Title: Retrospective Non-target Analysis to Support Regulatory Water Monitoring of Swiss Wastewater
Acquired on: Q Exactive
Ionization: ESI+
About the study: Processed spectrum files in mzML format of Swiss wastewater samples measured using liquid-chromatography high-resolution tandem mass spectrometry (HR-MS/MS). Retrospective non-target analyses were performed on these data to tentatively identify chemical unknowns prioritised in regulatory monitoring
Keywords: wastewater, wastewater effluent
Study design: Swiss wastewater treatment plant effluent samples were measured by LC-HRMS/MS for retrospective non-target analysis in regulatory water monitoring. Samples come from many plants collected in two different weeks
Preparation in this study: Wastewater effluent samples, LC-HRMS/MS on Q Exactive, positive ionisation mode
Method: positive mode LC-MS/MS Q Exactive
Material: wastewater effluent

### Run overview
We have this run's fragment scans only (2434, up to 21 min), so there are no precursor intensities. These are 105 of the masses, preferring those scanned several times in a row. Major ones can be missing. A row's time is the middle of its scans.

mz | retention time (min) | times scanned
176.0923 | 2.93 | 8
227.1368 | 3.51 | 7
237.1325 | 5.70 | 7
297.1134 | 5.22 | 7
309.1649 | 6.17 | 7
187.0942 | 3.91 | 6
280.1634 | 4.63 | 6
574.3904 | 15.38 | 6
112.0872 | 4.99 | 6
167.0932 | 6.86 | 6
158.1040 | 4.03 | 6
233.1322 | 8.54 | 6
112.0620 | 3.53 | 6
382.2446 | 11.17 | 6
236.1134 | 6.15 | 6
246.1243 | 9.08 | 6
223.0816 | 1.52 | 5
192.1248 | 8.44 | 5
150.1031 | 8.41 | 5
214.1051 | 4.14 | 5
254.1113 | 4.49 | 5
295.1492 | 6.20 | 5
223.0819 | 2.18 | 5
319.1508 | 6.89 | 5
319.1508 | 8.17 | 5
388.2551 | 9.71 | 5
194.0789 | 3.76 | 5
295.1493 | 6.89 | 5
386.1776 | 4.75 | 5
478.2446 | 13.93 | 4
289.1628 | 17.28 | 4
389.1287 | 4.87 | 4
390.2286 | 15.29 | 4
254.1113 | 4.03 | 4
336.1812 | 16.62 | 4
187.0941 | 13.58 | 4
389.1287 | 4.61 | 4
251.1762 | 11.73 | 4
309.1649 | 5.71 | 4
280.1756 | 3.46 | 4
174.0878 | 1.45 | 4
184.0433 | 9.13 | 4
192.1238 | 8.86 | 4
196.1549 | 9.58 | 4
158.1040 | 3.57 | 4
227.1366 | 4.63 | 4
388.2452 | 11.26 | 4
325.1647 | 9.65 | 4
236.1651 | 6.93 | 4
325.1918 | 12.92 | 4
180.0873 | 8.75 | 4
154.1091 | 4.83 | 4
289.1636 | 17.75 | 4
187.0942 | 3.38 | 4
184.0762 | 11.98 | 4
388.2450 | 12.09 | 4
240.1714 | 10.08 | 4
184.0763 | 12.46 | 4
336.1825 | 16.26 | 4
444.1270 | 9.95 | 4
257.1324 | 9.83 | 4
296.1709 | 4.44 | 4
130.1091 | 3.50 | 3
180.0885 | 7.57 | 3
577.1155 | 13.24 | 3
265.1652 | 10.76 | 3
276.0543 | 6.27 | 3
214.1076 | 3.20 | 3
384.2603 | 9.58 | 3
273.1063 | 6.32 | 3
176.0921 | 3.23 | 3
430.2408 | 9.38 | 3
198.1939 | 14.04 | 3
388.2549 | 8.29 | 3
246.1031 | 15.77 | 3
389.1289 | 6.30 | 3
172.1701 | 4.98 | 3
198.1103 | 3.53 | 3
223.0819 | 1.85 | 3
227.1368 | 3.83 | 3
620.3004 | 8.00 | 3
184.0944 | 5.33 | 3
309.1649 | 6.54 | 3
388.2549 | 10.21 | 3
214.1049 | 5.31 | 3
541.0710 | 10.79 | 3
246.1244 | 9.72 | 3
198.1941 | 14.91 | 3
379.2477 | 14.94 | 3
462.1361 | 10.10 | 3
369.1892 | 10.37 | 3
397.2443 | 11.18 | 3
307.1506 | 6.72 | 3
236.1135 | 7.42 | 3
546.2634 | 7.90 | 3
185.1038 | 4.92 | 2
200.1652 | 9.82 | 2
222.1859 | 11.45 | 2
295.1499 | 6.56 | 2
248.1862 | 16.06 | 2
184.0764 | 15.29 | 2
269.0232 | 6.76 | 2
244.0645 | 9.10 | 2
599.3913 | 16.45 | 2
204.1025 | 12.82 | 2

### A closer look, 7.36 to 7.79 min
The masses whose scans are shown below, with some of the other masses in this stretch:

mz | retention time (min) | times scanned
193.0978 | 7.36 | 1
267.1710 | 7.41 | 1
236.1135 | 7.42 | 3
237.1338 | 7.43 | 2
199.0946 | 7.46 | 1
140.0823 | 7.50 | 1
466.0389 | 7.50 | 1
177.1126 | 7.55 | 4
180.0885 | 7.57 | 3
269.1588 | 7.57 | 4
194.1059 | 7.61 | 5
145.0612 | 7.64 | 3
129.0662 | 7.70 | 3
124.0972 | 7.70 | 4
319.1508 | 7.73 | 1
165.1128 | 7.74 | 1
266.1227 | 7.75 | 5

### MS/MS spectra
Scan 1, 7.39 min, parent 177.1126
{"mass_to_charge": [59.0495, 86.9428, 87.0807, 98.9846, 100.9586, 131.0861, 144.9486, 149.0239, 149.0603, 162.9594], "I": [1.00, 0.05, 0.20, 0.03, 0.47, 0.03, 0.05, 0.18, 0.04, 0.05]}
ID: C8H17O4+; most likely C8H16O4 as [M+H]+. No structure assigned.
Chance of each structure for C8H16O4 [M+H]+: 10% 1-ethoxypropan-2-yl ethyl carbonate, CCOCC(C)OC(=O)OCC; 90% something else
Peak formulas, by exact mass: 87.0807 C5H11O+ (C3H6O3 lost); 59.0495 C3H7O+

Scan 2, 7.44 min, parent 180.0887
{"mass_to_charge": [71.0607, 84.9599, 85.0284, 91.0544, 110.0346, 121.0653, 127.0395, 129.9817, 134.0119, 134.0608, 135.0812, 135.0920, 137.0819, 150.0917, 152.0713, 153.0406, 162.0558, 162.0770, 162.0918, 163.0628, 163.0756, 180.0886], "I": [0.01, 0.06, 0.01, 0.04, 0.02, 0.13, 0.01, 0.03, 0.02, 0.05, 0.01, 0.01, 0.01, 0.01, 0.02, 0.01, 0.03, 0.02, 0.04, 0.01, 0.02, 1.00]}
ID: Best ion formula, uncertain: C7H10N5O+. The call may need more than this one scan.

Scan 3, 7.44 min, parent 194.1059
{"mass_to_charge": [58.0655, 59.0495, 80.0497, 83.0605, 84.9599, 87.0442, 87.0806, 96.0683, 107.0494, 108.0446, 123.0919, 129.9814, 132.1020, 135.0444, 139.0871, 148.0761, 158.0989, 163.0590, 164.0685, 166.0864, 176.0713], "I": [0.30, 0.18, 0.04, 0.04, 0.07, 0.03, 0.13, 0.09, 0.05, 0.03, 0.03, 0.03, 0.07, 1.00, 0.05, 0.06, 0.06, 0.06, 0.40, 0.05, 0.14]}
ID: By mass alone: 87.0806 C5H11O+, 59.0495 C3H7O+, 58.0655 C3H8N+. No confident formula. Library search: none.

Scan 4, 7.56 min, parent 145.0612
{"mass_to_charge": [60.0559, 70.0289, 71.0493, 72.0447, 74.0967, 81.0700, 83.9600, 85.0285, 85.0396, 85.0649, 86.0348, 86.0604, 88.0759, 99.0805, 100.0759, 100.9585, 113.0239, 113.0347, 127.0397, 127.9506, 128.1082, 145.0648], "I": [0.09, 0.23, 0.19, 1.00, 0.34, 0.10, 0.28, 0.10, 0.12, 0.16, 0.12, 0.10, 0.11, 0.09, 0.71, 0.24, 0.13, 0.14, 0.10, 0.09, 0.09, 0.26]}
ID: Best ion formula, uncertain: C5H9N2O3+. This scan alone may not settle the call.

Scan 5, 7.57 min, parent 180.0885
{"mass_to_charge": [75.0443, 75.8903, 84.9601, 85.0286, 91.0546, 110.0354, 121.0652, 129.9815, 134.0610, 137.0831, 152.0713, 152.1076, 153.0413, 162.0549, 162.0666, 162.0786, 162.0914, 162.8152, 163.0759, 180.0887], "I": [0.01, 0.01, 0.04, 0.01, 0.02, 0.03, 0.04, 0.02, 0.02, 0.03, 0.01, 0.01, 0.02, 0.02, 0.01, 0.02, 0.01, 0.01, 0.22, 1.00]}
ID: Best ion formula, uncertain: C7H10N5O+. The call may need more than this one scan.

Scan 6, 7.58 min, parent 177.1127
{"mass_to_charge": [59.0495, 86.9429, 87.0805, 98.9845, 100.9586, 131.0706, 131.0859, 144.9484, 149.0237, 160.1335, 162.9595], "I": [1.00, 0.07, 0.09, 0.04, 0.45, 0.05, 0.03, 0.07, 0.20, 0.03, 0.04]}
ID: C8H17O4+; most likely C8H16O4 as [M+H]+. No structure assigned. This scan alone may not settle the call.
Peak formulas, by exact mass: 131.0706 C6H11O3+ (C2H6O lost); 87.0805 C5H11O+ (C3H6O3 lost); 59.0495 C3H7O+

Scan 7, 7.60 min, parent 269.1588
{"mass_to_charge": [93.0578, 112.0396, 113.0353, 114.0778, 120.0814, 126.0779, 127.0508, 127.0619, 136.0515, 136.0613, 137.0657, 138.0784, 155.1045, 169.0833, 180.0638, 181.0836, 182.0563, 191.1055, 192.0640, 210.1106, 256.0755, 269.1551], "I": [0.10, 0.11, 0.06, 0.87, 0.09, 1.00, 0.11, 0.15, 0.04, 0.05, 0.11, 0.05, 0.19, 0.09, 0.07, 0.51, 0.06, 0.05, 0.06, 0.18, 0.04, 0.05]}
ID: No confident formula. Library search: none.

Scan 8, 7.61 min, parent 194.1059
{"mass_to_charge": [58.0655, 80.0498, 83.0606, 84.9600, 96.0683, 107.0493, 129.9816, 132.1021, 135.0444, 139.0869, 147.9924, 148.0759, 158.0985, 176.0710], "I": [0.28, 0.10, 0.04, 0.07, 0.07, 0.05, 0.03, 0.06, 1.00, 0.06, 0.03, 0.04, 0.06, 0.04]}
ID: By mass alone: 139.0869 C7H11N2O+, 58.0655 C3H8N+. No confident formula. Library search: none.

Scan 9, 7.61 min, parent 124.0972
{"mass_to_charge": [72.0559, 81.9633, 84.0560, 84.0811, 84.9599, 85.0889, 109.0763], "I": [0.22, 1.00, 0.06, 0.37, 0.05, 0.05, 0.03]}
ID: No confident formula. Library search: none.

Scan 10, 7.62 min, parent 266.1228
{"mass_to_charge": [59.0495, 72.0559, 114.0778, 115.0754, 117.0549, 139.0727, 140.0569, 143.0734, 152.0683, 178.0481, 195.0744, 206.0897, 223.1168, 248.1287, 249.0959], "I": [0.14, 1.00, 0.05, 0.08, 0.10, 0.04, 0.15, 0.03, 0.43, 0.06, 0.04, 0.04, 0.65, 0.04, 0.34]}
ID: Losses from the precursor: NH3 to 249.0959, HNCO to 223.1168. By mass alone: 117.0549 C5H9O3+, 115.0754 C6H11O2+, 72.0559 C2H6N3+, 59.0495 C3H7O+. Ranked ion formulas (unconfirmed): C9H17N5NaO3+, score 0.10. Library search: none.

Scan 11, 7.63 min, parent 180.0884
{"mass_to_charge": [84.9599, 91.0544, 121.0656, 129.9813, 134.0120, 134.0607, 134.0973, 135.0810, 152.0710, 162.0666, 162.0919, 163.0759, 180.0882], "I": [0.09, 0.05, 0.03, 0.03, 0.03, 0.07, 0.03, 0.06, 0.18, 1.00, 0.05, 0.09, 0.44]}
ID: Best ion formula, uncertain: C7H10N5O+. The call may need more than this one scan.

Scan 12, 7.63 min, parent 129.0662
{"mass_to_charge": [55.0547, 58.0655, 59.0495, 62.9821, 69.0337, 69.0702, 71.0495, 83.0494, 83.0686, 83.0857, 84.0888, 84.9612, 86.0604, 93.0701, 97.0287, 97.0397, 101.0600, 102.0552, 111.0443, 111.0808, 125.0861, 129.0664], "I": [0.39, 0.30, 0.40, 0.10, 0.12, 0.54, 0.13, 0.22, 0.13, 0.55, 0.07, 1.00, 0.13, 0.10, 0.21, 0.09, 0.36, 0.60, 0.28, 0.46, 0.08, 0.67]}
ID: The ion is C5H9N2O2+.

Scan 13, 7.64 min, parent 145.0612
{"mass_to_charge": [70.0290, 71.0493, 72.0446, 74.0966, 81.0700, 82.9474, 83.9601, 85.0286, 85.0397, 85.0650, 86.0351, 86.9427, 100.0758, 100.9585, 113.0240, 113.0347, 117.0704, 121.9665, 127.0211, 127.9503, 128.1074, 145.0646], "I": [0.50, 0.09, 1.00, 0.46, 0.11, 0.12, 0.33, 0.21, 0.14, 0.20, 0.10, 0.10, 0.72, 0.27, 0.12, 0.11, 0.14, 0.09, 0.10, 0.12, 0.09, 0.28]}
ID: Best ion formula, uncertain: C5H9N2O3+. The call may need more than this one scan.

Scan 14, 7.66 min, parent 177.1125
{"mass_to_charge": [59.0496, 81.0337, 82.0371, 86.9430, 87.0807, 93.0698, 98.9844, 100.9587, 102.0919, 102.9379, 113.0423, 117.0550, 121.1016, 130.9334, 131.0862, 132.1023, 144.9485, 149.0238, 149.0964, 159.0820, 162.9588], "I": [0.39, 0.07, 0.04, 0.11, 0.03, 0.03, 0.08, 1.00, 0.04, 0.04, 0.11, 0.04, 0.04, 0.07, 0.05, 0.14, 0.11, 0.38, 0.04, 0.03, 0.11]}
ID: The ion is C8H17O4+. This scan alone may not settle the call. Some main peaks are unassigned, so the spectrum may be mixed.

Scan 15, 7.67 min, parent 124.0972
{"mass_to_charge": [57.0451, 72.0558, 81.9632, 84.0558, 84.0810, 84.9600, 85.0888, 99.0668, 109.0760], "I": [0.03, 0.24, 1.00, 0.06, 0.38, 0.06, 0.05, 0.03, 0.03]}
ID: No confident formula. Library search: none.

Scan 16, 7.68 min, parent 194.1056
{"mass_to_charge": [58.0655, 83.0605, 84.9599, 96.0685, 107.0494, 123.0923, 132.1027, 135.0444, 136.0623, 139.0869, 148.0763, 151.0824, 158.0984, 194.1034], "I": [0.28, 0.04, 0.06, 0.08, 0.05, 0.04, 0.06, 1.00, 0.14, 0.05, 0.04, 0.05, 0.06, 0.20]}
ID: By mass alone: 139.0869 C7H11N2O+, 136.0623 C5H6N5+, 58.0655 C3H8N+. No confident formula. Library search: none.

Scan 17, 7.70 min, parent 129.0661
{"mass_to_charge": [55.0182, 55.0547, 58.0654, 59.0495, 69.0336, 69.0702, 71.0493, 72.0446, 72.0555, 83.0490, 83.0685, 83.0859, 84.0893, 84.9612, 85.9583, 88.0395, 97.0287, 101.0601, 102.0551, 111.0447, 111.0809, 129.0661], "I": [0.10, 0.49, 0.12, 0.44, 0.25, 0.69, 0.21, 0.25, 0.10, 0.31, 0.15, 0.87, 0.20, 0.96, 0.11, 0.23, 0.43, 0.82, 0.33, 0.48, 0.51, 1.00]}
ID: The ion is C5H9N2O2+.

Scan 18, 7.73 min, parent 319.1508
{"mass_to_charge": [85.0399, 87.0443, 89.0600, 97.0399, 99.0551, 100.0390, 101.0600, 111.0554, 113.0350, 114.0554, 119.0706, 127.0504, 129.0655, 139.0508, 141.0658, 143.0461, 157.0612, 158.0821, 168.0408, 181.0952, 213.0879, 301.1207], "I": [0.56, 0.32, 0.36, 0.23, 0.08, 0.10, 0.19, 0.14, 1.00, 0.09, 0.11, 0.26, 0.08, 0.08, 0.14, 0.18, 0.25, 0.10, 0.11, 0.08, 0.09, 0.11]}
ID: C13H23N2O7+; most likely C13H22N2O7 as [M+H]+. No structure assigned.
Peak formulas, by exact mass: 213.0879 C9H13N2O4+; 158.0821 C7H12NO3+; 157.0612 C6H9N2O3+; 143.0461 C5H7N2O3+; 141.0658 C6H9N2O2+; 139.0508 C6H7N2O2+; 129.0655 C5H9N2O2+; 127.0504 C5H7N2O2+; 119.0706 C5H11O3+; 114.0554 C5H8NO2+; 113.0350 C4H5N2O2+; 111.0554 C5H7N2O+; 101.0600 C5H9O2+; 100.0390 C4H6NO2+; 99.0551 C4H7N2O+; 97.0399 C4H5N2O+; 89.0600 C4H9O2+; 87.0443 C4H7O2+; 85.0399 C3H5N2O+

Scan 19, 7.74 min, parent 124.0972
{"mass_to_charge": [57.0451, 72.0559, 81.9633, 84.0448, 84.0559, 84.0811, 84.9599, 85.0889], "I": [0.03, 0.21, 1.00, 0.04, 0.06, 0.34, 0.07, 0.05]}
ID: No confident formula. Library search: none.

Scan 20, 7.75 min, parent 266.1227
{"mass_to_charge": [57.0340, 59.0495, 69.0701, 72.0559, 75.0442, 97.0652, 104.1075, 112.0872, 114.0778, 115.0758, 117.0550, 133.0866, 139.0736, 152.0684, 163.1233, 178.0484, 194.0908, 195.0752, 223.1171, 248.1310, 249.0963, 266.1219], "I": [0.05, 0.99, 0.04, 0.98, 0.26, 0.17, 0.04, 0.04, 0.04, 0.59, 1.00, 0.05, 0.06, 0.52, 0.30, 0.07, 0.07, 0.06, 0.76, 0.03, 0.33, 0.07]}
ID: Losses from the precursor: NH3 to 249.0963, HNCO to 223.1171. By mass alone: 133.0866 C6H13O3+, 117.0550 C5H9O3+, 115.0758 C6H11O2+, 97.0652 C6H9O+, 75.0442 C3H7O2+, 72.0559 C2H6N3+, 59.0495 C3H7O+, 57.0340 C3H5O+. No confident formula. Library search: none.

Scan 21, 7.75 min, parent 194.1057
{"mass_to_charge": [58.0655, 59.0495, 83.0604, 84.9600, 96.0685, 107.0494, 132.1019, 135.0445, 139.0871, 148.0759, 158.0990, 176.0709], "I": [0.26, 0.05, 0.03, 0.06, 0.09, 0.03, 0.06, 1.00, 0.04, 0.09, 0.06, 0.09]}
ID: By mass alone: 148.0759 C9H10NO+, 59.0495 C3H7O+, 58.0655 C3H8N+. No confident formula. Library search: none.

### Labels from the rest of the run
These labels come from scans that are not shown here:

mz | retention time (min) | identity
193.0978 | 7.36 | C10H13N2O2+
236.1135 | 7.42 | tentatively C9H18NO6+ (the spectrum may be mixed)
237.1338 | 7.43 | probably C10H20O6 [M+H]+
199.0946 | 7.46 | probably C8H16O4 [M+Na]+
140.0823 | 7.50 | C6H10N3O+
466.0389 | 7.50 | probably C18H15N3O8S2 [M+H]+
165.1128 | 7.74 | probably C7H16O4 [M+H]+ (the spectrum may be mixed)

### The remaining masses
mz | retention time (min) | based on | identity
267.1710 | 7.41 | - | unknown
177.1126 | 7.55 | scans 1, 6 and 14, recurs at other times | probably C8H16O4 [M+H]+ (perhaps background, or a peak's tail)
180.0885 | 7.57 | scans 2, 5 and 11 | tentatively C7H10N5O+
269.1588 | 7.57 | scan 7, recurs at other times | unknown (perhaps background, or a peak's tail)
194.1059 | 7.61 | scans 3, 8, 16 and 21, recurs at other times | unknown (perhaps background, or a peak's tail)
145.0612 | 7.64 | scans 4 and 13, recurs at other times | tentatively C5H9N2O3+ (perhaps background, or a peak's tail)
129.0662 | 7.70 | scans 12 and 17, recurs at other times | probably C5H9N2O2+ (perhaps background, or a peak's tail)
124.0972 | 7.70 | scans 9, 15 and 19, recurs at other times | unknown (perhaps background, or a peak's tail)
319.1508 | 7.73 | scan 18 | probably C13H22N2O7 [M+H]+
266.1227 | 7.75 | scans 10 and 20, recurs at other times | unknown (perhaps background, or a peak's tail)